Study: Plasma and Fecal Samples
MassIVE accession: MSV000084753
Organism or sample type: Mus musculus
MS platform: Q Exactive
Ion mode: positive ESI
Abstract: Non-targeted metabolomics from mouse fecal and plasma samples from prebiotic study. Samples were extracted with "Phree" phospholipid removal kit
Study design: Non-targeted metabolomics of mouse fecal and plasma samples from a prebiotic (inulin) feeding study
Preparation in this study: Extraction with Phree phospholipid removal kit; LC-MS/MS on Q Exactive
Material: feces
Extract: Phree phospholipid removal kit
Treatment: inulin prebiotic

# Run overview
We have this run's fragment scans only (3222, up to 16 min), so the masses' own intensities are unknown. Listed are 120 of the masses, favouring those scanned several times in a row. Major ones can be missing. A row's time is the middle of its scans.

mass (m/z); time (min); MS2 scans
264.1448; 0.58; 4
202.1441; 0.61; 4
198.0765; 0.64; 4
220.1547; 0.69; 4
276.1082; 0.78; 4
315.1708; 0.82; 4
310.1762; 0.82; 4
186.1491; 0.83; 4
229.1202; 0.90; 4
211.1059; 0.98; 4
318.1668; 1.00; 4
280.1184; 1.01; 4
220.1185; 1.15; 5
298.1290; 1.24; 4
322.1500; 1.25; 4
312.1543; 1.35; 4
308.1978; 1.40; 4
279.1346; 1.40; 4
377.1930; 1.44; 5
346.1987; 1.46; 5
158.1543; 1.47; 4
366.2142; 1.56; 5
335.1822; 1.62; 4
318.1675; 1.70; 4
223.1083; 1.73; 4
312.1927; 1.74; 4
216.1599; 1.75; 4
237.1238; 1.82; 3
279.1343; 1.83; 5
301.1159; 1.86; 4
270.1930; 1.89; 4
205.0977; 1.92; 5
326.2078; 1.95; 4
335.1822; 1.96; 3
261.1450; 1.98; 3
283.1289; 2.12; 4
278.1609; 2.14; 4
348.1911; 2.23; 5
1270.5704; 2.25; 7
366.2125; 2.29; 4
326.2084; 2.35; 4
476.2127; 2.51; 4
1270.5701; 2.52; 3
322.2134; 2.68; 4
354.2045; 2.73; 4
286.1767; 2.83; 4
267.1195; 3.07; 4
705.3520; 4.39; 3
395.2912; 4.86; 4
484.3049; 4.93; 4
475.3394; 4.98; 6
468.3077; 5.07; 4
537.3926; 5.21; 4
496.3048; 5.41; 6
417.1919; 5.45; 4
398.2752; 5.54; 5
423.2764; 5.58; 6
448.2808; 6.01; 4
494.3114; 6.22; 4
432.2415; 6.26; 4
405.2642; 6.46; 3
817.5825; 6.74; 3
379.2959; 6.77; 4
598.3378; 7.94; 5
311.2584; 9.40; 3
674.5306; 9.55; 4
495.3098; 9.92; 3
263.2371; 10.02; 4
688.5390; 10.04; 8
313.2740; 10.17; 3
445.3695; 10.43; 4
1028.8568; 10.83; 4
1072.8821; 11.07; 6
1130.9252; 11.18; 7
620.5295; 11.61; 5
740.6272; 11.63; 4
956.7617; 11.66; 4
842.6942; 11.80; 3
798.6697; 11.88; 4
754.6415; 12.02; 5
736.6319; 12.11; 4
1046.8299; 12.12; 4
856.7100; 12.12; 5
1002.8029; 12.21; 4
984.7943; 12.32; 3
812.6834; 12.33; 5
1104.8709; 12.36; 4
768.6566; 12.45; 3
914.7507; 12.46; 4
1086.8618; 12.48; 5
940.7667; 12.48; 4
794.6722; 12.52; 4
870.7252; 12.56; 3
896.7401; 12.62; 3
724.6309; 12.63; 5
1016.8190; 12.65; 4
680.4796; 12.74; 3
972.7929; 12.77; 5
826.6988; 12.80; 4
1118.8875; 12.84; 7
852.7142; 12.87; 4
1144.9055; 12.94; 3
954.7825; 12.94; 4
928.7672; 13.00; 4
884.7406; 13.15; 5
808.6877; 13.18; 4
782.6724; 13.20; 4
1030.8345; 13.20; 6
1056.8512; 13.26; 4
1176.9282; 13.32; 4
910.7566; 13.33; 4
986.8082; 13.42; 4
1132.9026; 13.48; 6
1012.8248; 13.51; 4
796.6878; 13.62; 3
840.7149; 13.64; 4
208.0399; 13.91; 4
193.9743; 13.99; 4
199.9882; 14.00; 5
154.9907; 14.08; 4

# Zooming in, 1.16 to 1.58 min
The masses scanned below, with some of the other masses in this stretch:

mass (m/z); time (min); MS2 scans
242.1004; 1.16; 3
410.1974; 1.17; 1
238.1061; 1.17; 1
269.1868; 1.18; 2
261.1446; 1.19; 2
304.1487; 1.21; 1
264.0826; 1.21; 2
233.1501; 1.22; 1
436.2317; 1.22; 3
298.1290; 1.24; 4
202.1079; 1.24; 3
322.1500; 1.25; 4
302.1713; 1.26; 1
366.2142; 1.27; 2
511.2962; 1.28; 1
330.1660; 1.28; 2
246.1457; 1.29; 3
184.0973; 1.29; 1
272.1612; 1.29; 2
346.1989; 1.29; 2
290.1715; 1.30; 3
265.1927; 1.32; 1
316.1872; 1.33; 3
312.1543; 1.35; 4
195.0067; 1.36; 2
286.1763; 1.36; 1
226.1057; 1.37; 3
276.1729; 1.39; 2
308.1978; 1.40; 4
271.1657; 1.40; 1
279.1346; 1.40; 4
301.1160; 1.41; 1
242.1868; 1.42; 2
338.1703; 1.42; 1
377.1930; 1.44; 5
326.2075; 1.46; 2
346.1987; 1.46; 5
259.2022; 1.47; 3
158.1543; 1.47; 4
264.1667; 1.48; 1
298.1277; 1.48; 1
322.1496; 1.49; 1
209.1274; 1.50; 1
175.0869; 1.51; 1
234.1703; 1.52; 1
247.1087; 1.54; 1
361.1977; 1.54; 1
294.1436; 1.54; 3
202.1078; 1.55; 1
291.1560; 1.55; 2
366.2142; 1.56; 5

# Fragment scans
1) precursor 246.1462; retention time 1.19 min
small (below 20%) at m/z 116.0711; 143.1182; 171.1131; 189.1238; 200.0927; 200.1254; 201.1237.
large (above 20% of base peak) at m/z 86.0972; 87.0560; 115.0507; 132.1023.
Tentatively Gly-Gly-Leu, CC(C)CC(NC(=O)CNC(=O)CN)C(=O)O or a related isomer (C10H19N3O4, [M+H]+). Estimated probability 0.62. Class: Carboxylic acids and derivatives.
Fragment ions:
- 189.1238 = C8H17N2O3+ (C2H3NO lost)
- 143.1182 = C7H15N2O+
- 132.1023 = C6H14NO2+
- 115.0507 = C4H7N2O2+
- 87.0560 = C3H7N2O+
- 86.0972 = C5H12N+

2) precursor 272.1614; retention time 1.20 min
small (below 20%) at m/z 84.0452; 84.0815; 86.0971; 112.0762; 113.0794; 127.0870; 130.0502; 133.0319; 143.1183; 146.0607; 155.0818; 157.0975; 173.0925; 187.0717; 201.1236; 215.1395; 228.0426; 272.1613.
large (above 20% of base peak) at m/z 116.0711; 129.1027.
Ion formula probably C12H22N3O4+. Estimated probability 0.79.
Fragment ions:
- 272.1613 = C12H22N3O4+ precursor
- 215.1395 = C10H19N2O3+ (C2H3NO lost)
- 187.0717 = C7H11N2O4+ (C5H11N lost)
- 173.0925 = C7H13N2O3+ (C5H9NO lost)
- 157.0975 = C7H13N2O2+
- 155.0818 = C7H11N2O2+
- 129.1027 = C6H13N2O+
- 116.0711 = C5H10NO2+
- 112.0762 = C6H10NO+
- 86.0971 = C5H12N+

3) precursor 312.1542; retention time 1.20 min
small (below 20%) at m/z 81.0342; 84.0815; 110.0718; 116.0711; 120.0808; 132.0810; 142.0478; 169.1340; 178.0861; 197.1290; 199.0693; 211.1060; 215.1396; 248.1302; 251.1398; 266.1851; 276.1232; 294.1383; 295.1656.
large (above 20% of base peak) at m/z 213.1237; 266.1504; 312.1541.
Likely formula C12H23N3O5 ([M+Na]+, ion C12H23N3NaO5+). Another ion of the same compound would help confirm this. Estimated probability 0.84.
Fragment ions:
- 312.1541 = C12H23N3NaO5+ precursor
- 215.1396 = C10H19N2O3+ (C2H4NNaO2 lost)
- 213.1237 = C10H17N2O3+ (C2H6NNaO2 lost)
- 211.1060 = C8H16N2NaO3+
- 199.0693 = C6H12N2NaO4+
- 197.1290 = C10H17N2O2+
- 178.0861 = C10H12NO2+
- 169.1340 = C9H17N2O+
- 142.0478 = C4H9NNaO3+
- 132.0810 = C9H10N+
- 120.0808 = C8H10N+
- 116.0711 = C5H10NO2+
- 110.0718 = C5H8N3+
- 84.0815 = C5H10N+
- 81.0342 = C5H5O+

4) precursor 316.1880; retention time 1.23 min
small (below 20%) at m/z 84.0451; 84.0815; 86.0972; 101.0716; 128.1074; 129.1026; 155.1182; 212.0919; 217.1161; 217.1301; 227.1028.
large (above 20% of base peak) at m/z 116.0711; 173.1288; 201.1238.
Likely formula C14H25N3O5 ([M+H]+, ion C14H26N3O5+). Estimated probability 0.99.
Fragment ions:
- 201.1238 = C9H17N2O3+
- 173.1288 = C8H17N2O2+
- 128.1074 = C7H14NO+
- 116.0711 = C5H10NO2+
- 101.0716 = C4H9N2O+
Structure candidates for C14H25N3O5 [M+H]+, most likely first:
- Thr-Val-Pro, CC(C)C(NC(=O)C(N)C(C)O)C(=O)N1CCCC1C(=O)O: 0.29
- Val-Thr-Pro, CC(C)C(N)C(=O)NC(C(=O)N1CCCC1C(=O)O)C(C)O: 0.05
- Leu-Ser-Pro, CC(C)CC(N)C(=O)NC(CO)C(=O)N1CCCC1C(=O)O: 0.04
- Ser-Leu-Pro, CC(C)CC(NC(=O)C(N)CO)C(=O)N1CCCC1C(=O)O: 0.04
- other: 0.58

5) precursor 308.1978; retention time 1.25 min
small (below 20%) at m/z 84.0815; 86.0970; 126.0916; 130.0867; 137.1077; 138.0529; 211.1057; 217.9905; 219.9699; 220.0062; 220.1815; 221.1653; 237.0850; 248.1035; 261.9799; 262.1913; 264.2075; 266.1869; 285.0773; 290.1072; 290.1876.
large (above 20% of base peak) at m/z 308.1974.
Likely formula C16H25N3O3 ([M+H]+, ion C16H26N3O3+). Estimated probability 0.89. Class: Carboxylic acids and derivatives.
Fragment ions:
- 308.1974 = C16H26N3O3+ precursor
- 290.1876 = C16H24N3O2+ (H2O lost)
- 266.1869 = C14H24N3O2+ (C2H2O lost)
- 264.2075 = C15H26N3O+ (CO2 lost)
- 262.1913 = C15H24N3O+ (CH2O2 lost)
- 221.1653 = C13H21N2O+ (C3H5NO2 lost)
- 220.1815 = C13H22N3+ (C3H4O3 lost)
- 137.1077 = C8H13N2+
- 130.0867 = C6H12NO2+
- 126.0916 = C7H12NO+
- 86.0970 = C5H12N+
- 84.0815 = C5H10N+
Structure candidates for C16H25N3O3 [M+H]+, most likely first:
- CC(=O)NC(CCCCNCCCc1cccnc1)C(=O)O (in silico): 0.15
- CC(=O)NC(CCCCN=c1cc(C)n(C)c(C)c1)C(=O)O (in silico): 0.03
- other: 0.82

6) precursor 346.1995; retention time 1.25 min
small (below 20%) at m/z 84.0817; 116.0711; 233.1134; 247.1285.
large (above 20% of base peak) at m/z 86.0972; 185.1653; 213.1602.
Likely formula C15H27N3O6 ([M+H]+, ion C15H28N3O6+). Estimated probability 0.99. Class: Polypeptides.
Fragment ions:
- 247.1285 = C10H19N2O5+ (C5H9NO lost)
- 213.1602 = C11H21N2O2+
- 185.1653 = C10H21N2O+
- 116.0711 = C5H10NO2+
- 86.0972 = C5H12N+
- 84.0817 = C5H10N+

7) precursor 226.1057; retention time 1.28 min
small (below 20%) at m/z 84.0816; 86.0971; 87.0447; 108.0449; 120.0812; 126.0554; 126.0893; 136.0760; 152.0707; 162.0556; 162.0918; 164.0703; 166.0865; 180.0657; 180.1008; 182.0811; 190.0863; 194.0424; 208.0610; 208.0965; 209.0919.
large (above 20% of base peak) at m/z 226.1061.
Ion formula probably C9H17NNaO4+. Estimated probability 0.54.
Fragment ions:
- 226.1061 = C9H17NNaO4+ precursor
- 180.1008 = C8H15NNaO2+ (CH2O2 lost)
- 166.0865 = C9H12NO2+
- 152.0707 = C8H10NO2+
- 136.0760 = C8H10NO+
- 126.0893 = C5H13NNaO+
- 126.0554 = C6H8NO2+
- 120.0812 = C8H10N+
- 108.0449 = C6H6NO+
- 87.0447 = C4H7O2+
- 86.0971 = C5H12N+
- 84.0816 = C5H10N+
Structure candidates for C9H17NO4 [M+Na]+, most likely first:
- 4-(5-hydroxypentylamino)-4-oxobutanoic acid, O=C(O)CCC(=O)NCCCCCO: 0.28
- other: 0.72

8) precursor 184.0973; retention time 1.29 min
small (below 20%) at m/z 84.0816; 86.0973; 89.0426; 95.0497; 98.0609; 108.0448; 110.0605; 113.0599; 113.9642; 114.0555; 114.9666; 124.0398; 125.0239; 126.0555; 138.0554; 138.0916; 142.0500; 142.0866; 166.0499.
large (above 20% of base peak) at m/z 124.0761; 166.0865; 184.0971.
Likely formula C9H13NO3 ([M+H]+, ion C9H14NO3+). Estimated probability 0.70.
Fragment ions:
- 184.0971 = C9H14NO3+ precursor
- 166.0865 = C9H12NO2+ (H2O lost)
- 142.0866 = C7H12NO2+ (C2H2O lost)
- 142.0500 = C6H8NO3+ (C3H6 lost)
- 138.0916 = C8H12NO+ (CH2O2 lost)
- 138.0554 = C7H8NO2+ (C2H6O lost)
- 126.0555 = C6H8NO2+ (C3H6O lost)
- 125.0239 = C6H5O3+ (C3H9N lost)
- 124.0761 = C7H10NO+ (C2H4O2 lost)
- 124.0398 = C6H6NO2+ (C3H8O lost)
- 114.0555 = C5H8NO2+ (C4H6O lost)
- 113.0599 = C6H9O2+ (C3H5NO lost)
- 110.0605 = C6H8NO+ (C3H6O2 lost)
- 108.0448 = C6H6NO+ (C3H8O2 lost)
- 98.0609 = C5H8NO+ (C4H6O2 lost)
- 95.0497 = C6H7O+ (C3H7NO2 lost)
- 86.0973 = C5H12N+ (C4H2O3 lost)
- 84.0816 = C5H10N+

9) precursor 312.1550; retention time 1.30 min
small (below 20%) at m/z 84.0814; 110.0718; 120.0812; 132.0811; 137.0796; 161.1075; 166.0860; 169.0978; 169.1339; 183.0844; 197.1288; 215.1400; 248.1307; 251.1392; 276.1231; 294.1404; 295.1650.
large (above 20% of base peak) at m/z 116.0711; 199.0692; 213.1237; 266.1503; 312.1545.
Likely formula C12H23N3O5 ([M+Na]+, ion C12H23N3NaO5+). Another ion of the same compound would help confirm this. Estimated probability 0.78.
Fragment ions:
- 312.1545 = C12H23N3NaO5+ precursor
- 215.1400 = C10H19N2O3+ (C2H4NNaO2 lost)
- 213.1237 = C10H17N2O3+ (C2H6NNaO2 lost)
- 199.0692 = C6H12N2NaO4+
- 197.1288 = C10H17N2O2+
- 169.1339 = C9H17N2O+
- 169.0978 = C8H13N2O2+
- 166.0860 = C9H12NO2+
- 161.1075 = C10H13N2+
- 132.0811 = C9H10N+
- 120.0812 = C8H10N+
- 116.0711 = C5H10NO2+
- 110.0718 = C5H8N3+
- 84.0814 = C5H10N+

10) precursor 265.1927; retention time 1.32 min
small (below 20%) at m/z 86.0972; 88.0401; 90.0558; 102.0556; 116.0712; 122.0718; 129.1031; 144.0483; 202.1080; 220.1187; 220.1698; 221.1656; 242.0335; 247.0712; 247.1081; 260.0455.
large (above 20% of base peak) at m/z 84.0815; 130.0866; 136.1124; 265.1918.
Composition C15H25N2O2+; not identified further. Estimated probability 0.99.
Fragment ions:
- 265.1918 = C15H25N2O2+ precursor
- 220.1698 = C14H22NO+ (CH3NO lost)
- 136.1124 = C9H14N+
- 130.0866 = C6H12NO2+
- 88.0401 = C3H6NO2+
- 86.0972 = C5H12N+
- 84.0815 = C5H10N+

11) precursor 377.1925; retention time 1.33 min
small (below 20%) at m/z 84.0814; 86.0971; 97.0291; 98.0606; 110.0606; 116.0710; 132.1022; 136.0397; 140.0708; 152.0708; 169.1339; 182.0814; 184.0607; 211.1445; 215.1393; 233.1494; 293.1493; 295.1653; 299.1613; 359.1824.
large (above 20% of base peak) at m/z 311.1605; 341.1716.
Ion formula probably C16H29N2O8+. Estimated probability 0.72. Class: Carboxylic acids and derivatives.
Fragment ions:
- 359.1824 = C16H27N2O7+ (H2O lost)
- 341.1716 = C16H25N2O6+ (2 H2O lost)
- 311.1605 = C15H23N2O5+
- 299.1613 = C14H23N2O5+ (C2H6O3 lost)
- 295.1653 = C15H23N2O4+
- 293.1493 = C15H21N2O4+
- 233.1494 = C10H21N2O4+
- 215.1393 = C10H19N2O3+
- 211.1445 = C11H19N2O2+
- 184.0607 = C8H10NO4+
- 182.0814 = C9H12NO3+
- 169.1339 = C9H17N2O+
- 152.0708 = C8H10NO2+
- 140.0708 = C7H10NO2+
- 136.0397 = C7H6NO2+
- 132.1022 = C6H14NO2+
- 116.0710 = C5H10NO2+
- 110.0606 = C6H8NO+
- 98.0606 = C5H8NO+
- 97.0291 = C5H5O2+
- 86.0971 = C5H12N+
- 84.0814 = C5H10N+

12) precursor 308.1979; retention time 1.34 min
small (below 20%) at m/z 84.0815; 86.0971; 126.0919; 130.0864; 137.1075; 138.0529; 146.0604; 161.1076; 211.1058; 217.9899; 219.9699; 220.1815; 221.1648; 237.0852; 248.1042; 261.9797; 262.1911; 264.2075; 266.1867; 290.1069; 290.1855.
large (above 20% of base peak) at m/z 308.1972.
Likely formula C16H25N3O3 ([M+H]+, ion C16H26N3O3+). Estimated probability 0.89. Class: Carboxylic acids and derivatives.
Fragment ions:
- 308.1972 = C16H26N3O3+ precursor
- 290.1855 = C16H24N3O2+ (H2O lost)
- 266.1867 = C14H24N3O2+ (C2H2O lost)
- 264.2075 = C15H26N3O+ (CO2 lost)
- 262.1911 = C15H24N3O+ (CH2O2 lost)
- 221.1648 = C13H21N2O+ (C3H5NO2 lost)
- 220.1815 = C13H22N3+ (C3H4O3 lost)
- 161.1076 = C10H13N2+
- 146.0604 = C9H8NO+
- 137.1075 = C8H13N2+
- 130.0864 = C6H12NO2+
- 126.0919 = C7H12NO+
- 86.0971 = C5H12N+
- 84.0815 = C5H10N+
Structure candidates for C16H25N3O3 [M+H]+, most likely first:
- CC(=O)NC(CCCCNCCCc1cccnc1)C(=O)O (in silico): 0.15
- CC(=O)NC(CCCCN=c1cc(C)n(C)c(C)c1)C(=O)O (in silico): 0.03
- other: 0.82

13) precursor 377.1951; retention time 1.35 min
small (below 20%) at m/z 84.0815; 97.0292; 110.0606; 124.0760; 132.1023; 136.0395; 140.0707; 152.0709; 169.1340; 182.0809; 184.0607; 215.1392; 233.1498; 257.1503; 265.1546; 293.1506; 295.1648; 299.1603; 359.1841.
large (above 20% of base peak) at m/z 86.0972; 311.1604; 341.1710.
Fragments with one fitting formula: 132.1023 C6H14NO2+, 124.0760 C7H10NO+, 110.0606 C6H8NO+, 97.0292 C5H5O2+, 86.0972 C5H12N+, 84.0815 C5H10N+. Often a marker: 86.0972 (leucine or isoleucine immonium); isomers are possible.

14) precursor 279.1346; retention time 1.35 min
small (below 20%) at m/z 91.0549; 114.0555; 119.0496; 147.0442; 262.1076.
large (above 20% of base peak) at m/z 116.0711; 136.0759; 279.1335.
tyrosyl-proline, C14H18N2O4, [M+H]+, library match (level 2). SMILES NC(Cc1ccc(O)cc1)C(=O)N1CCCC1C(=O)O.
Fragment ions:
- 279.1335 = C14H19N2O4+ precursor
- 262.1076 = C14H16NO4+ (NH3 lost)
- 147.0442 = C9H7O2+
- 136.0759 = C8H10NO+ tyrosine immonium
- 119.0496 = C8H7O+
- 116.0711 = C5H10NO2+ (piece *N1CCCC1C(=O)O)
- 114.0555 = C5H8NO2+ (piece *N1CCCC1C(=O)O)
- 91.0549 = C7H7+ benzyl/tropylium

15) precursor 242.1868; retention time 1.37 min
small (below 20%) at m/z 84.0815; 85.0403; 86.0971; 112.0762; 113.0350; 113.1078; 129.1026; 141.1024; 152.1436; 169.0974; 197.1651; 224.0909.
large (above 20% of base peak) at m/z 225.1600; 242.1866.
Likely formula C12H23N3O2 ([M+H]+, ion C12H24N3O2+). Estimated probability 0.74.
Fragment ions:
- 242.1866 = C12H24N3O2+ precursor
- 225.1600 = C12H21N2O2+ (NH3 lost)
- 197.1651 = C11H21N2O+ (CH3NO lost)
- 169.0974 = C8H13N2O2+ (C4H11N lost)
- 141.1024 = C7H13N2O+
- 129.1026 = C6H13N2O+
- 113.1078 = C6H13N2+
- 113.0350 = C4H5N2O2+
- 112.0762 = C6H10NO+
- 86.0971 = C5H12N+
- 85.0403 = C3H5N2O+
- 84.0815 = C5H10N+
Structure candidates for C12H23N3O2 [M+H]+, most likely first:
- 3-(4-aminobutyl)-6-(2-methylpropyl)piperazine-2,5-dione, CC(C)CC1NC(=O)C(CCCCN)NC1=O: 0.40
- 3-(4-aminobutyl)-6-[(2S)-butan-2-yl]piperazine-2,5-dione, CCC(C)C1NC(=O)C(CCCCN)NC1=O (in silico): 0.10
- other: 0.50

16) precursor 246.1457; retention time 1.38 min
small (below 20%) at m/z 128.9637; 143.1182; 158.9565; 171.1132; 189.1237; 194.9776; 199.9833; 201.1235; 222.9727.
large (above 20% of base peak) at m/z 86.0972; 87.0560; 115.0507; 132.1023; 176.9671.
Tentatively Gly-Gly-Leu, CC(C)CC(NC(=O)CNC(=O)CN)C(=O)O or a related isomer (C10H19N3O4, [M+H]+). Estimated probability 0.59. Class: Carboxylic acids and derivatives.
Fragment ions:
- 189.1237 = C8H17N2O3+ (C2H3NO lost)
- 143.1182 = C7H15N2O+
- 132.1023 = C6H14NO2+
- 115.0507 = C4H7N2O2+
- 87.0560 = C3H7N2O+
- 86.0972 = C5H12N+

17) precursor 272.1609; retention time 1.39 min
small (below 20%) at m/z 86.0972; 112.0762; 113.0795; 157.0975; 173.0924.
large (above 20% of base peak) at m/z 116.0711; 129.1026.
Ion formula probably C12H22N3O4+. Estimated probability 0.79.
Fragment ions:
- 173.0924 = C7H13N2O3+ (C5H9NO lost)
- 157.0975 = C7H13N2O2+
- 129.1026 = C6H13N2O+
- 116.0711 = C5H10NO2+

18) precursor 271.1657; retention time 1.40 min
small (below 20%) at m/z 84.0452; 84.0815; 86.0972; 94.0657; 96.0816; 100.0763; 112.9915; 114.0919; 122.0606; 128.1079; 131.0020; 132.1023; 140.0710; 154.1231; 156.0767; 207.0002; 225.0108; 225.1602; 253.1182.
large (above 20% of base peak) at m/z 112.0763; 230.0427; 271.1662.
Likely formula C13H22N2O4 ([M+H]+, ion C13H23N2O4+). Estimated probability 0.95.
Fragment ions:
- 271.1662 = C13H23N2O4+ precursor
- 225.1602 = C12H21N2O2+ (CH2O2 lost)
- 154.1231 = C9H16NO+
- 140.0710 = C7H10NO2+
- 114.0919 = C6H12NO+
- 112.0763 = C6H10NO+
- 100.0763 = C5H10NO+
- 86.0972 = C5H12N+
- 84.0815 = C5H10N+
- 84.0452 = C4H6NO+

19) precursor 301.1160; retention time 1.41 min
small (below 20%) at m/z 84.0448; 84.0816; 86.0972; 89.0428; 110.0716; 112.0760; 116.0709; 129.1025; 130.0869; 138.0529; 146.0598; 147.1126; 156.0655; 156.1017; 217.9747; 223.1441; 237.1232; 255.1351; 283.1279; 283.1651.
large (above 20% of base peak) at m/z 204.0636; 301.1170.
Elutes with scan 14, and together they fit one molecule, C14H18N2O4, as [M+H]+ there and [M+Na]+ here. So this ion is probably C14H18N2NaO4+.
Fragment ions:
- 301.1170 = C14H18N2NaO4+ precursor
- 237.1232 = C12H17N2O3+ (C2HNaO lost)
- 204.0636 = C9H11NNaO3+ (C5H7NO lost)
- 147.1126 = C6H15N2O2+
- 146.0598 = C9H8NO+
- 138.0529 = C5H9NNaO2+
- 130.0869 = C6H12NO2+
- 129.1025 = C6H13N2O+
- 116.0709 = C5H10NO2+
- 86.0972 = C5H12N+
- 84.0816 = C5H10N+
Structure candidates for C14H18N2O4 [M+Na]+, most likely first:
- prolyltyrosine, O=C(O)C(Cc1ccc(O)cc1)NC(=O)C1CCCN1: 0.33
- tyrosyl-proline, NC(Cc1ccc(O)cc1)C(=O)N1CCCC1C(=O)O: 0.03
- other: 0.64

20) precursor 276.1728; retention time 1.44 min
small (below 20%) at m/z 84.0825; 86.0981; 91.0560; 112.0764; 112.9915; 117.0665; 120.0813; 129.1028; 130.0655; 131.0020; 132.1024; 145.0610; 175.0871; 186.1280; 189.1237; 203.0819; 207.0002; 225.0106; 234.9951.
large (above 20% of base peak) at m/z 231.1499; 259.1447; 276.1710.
Composition C15H22N3O2+; not identified further. Estimated probability 1.00. Class: Carboxylic acids and derivatives.
Fragment ions:
- 276.1710 = C15H22N3O2+ precursor
- 259.1447 = C15H19N2O2+ (NH3 lost)
- 231.1499 = C14H19N2O+ (CH3NO lost)
- 203.0819 = C11H11N2O2+ (C4H11N lost)
- 186.1280 = C13H16N+ (C2H6N2O2 lost)
- 175.0871 = C10H11N2O+
- 132.1024 = C6H14NO2+
- 130.0655 = C9H8N+
- 129.1028 = C6H13N2O+
- 120.0813 = C8H10N+
- 117.0665 = C4H9N2O2+
- 112.0764 = C6H10NO+
Structure candidates for C15H21N3O2 [M+H]+, most likely first:
- 3-(4-aminobutyl)-6-benzylpiperazine-2,5-dione, NCCCCC1NC(=O)C(Cc2ccccc2)NC1=O: 0.41
- other: 0.59

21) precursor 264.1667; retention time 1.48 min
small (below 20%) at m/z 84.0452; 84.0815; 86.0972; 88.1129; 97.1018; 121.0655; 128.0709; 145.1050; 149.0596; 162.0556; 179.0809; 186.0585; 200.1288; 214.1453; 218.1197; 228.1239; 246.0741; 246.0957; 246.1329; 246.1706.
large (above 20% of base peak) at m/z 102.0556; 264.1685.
Not annotated.

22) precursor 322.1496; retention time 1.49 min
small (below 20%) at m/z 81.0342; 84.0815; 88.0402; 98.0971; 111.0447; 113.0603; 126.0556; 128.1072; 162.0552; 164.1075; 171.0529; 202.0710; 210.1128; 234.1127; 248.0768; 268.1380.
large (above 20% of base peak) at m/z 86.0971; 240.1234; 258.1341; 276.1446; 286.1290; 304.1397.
Likely formula C13H23NO8 ([M+H]+, ion C13H24NO8+). Estimated probability 0.99. Class: Carboxylic acids and derivatives.
Fragment ions:
- 304.1397 = C13H22NO7+ (H2O lost)
- 286.1290 = C13H20NO6+ (2 H2O lost)
- 276.1446 = C12H22NO6+ (CH2O2 lost)
- 258.1341 = C12H20NO5+ (CH2O2 + H2O lost)
- 248.0768 = C9H14NO7+ (C4H10O lost)
- 240.1234 = C12H18NO4+
- 210.1128 = C11H16NO3+
- 164.1075 = C10H14NO+
- 162.0552 = C9H8NO2+
- 128.1072 = C7H14NO+
- 113.0603 = C6H9O2+
- 111.0447 = C6H7O2+
- 98.0971 = C6H12N+
- 88.0402 = C3H6NO2+
- 86.0971 = C5H12N+
- 84.0815 = C5H10N+
- 81.0342 = C5H5O+

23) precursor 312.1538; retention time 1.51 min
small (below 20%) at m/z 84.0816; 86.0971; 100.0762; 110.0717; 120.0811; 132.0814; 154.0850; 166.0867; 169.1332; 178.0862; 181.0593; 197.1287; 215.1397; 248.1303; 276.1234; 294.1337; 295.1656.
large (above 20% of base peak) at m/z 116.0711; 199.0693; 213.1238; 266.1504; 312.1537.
Ion formula probably C12H23N3NaO5+. Another ion of the same compound would help confirm this. Estimated probability 0.80.
Fragment ions:
- 312.1537 = C12H23N3NaO5+ precursor
- 215.1397 = C10H19N2O3+ (C2H4NNaO2 lost)
- 213.1238 = C10H17N2O3+ (C2H6NNaO2 lost)
- 199.0693 = C6H12N2NaO4+
- 197.1287 = C10H17N2O2+
- 166.0867 = C9H12NO2+
- 132.0814 = C9H10N+
- 120.0811 = C8H10N+
- 116.0711 = C5H10NO2+
- 110.0717 = C5H8N3+
- 100.0762 = C5H10NO+
- 84.0816 = C5H10N+

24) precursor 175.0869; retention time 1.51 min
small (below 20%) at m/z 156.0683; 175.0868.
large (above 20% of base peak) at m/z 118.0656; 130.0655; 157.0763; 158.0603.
Likely formula C10H10N2O ([M+H]+, ion C10H11N2O+). Estimated probability 1.00.
Fragment ions:
- 175.0868 = C10H11N2O+ precursor
- 158.0603 = C10H8NO+ (NH3 lost)
- 157.0763 = C10H9N2+ (H2O lost)
- 130.0655 = C9H8N+ (CH3NO lost)
- 118.0656 = C8H8N+ (C2H3NO lost)
Structure candidates for C10H10N2O [M+H]+, most likely first:
- 2-amino-1-(1H-indol-3-yl)ethanone, NCC(=O)c1c[nH]c2ccccc12: 0.33
- other: 0.67

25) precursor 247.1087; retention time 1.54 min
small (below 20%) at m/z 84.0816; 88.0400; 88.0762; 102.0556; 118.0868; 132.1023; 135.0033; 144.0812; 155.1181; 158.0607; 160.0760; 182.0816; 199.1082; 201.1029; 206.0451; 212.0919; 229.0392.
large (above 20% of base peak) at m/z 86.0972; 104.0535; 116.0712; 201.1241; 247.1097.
Ion formula probably C13H15N2O3+. A better scan would help confirm this.

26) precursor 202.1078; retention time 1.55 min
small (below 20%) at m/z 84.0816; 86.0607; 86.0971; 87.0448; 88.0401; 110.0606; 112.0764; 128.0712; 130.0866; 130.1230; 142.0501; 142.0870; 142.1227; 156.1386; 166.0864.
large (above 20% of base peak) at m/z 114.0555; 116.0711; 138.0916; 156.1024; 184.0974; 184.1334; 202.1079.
Composition C9H16NO4+; not identified further. Estimated probability 1.00.
Fragment ions:
- 202.1079 = C9H16NO4+ precursor
- 184.0974 = C9H14NO3+ (H2O lost)
- 166.0864 = C9H12NO2+ (2 H2O lost)
- 156.1024 = C8H14NO2+ (CH2O2 lost)
- 142.0870 = C7H12NO2+ (C2H4O2 lost)
- 138.0916 = C8H12NO+ (CH2O2 + H2O lost)
- 128.0712 = C6H10NO2+ (C3H6O2 lost)
- 116.0711 = C5H10NO2+ (C4H6O2 lost)
- 114.0555 = C5H8NO2+ (C4H8O2 lost)
- 112.0764 = C6H10NO+ (C3H6O3 lost)
- 88.0401 = C3H6NO2+
- 87.0448 = C4H7O2+
- 86.0971 = C5H12N+
- 86.0607 = C4H8NO+
- 84.0816 = C5H10N+

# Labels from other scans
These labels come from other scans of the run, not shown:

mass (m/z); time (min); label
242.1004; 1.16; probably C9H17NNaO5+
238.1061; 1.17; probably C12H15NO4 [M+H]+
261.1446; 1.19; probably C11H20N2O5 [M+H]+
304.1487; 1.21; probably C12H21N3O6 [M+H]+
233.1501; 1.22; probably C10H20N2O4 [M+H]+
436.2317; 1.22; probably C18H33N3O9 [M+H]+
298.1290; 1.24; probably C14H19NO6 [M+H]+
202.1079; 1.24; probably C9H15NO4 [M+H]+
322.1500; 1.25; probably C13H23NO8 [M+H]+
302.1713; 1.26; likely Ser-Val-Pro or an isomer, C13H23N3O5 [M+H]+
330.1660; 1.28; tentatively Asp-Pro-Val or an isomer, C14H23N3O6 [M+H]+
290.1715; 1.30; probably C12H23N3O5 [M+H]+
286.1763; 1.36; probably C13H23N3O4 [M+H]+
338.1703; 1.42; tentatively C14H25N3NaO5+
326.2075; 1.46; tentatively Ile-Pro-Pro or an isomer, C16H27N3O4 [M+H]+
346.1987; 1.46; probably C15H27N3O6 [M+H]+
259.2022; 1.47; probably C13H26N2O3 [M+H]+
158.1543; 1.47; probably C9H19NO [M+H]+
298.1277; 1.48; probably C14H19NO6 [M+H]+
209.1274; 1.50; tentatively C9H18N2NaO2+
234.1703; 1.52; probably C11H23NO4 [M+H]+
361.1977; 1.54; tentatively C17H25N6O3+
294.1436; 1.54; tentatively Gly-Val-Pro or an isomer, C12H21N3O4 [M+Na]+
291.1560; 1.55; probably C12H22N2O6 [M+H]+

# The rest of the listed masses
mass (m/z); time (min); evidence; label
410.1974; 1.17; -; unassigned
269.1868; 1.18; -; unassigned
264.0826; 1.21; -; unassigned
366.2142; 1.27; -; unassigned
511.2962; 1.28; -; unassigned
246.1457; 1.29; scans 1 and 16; tentatively Gly-Gly-Leu or an isomer, C10H19N3O4 [M+H]+
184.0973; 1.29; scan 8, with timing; probably [M+H-H2O]+ of the molecule that gives 202.1079 (C9H15NO4)
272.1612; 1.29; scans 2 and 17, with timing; probably [M+H-H2O]+ of the molecule that gives 290.1715 (C12H23N3O5)
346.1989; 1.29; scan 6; probably C15H27N3O6 [M+H]+
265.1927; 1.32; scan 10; C15H25N2O2+
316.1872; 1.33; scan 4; probably C14H25N3O5 [M+H]+
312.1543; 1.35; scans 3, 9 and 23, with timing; probably [M+Na]+ of the molecule that gives 290.1715 (C12H23N3O5)
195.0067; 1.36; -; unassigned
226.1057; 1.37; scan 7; tentatively C9H17NNaO4+
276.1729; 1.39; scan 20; C15H22N3O2+
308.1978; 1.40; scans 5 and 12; probably C16H25N3O3 [M+H]+
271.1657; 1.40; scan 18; probably C13H22N2O4 [M+H]+
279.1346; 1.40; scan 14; putatively tyrosyl-proline, C14H18N2O4 [M+H]+
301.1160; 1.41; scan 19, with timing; probably [M+Na]+ of the molecule that gives 279.1346 (putatively tyrosyl-proline)
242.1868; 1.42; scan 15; probably C12H23N3O2 [M+H]+
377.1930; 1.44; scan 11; tentatively C16H29N2O8+
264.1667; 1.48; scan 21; unassigned
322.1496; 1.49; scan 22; probably C13H23NO8 [M+H]+
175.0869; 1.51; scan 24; probably C10H10N2O [M+H]+
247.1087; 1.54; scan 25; tentatively C13H15N2O3+
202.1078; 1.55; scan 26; C9H16NO4+
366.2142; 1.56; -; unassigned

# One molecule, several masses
- At 1.24 min, 2 masses probably come from one molecule, C9H15NO4: 202.1079 [M+H]+ and 184.0973 [M+H-H2O]+.
- At 1.30 min, 3 masses probably come from one molecule, C12H23N3O5: 290.1715 [M+H]+, 312.1543 [M+Na]+ and 272.1612 [M+H-H2O]+.
- At 1.40 min, 2 masses probably come from one molecule, putatively tyrosyl-proline (C14H18N2O4): 279.1346 [M+H]+ and 301.1160 [M+Na]+.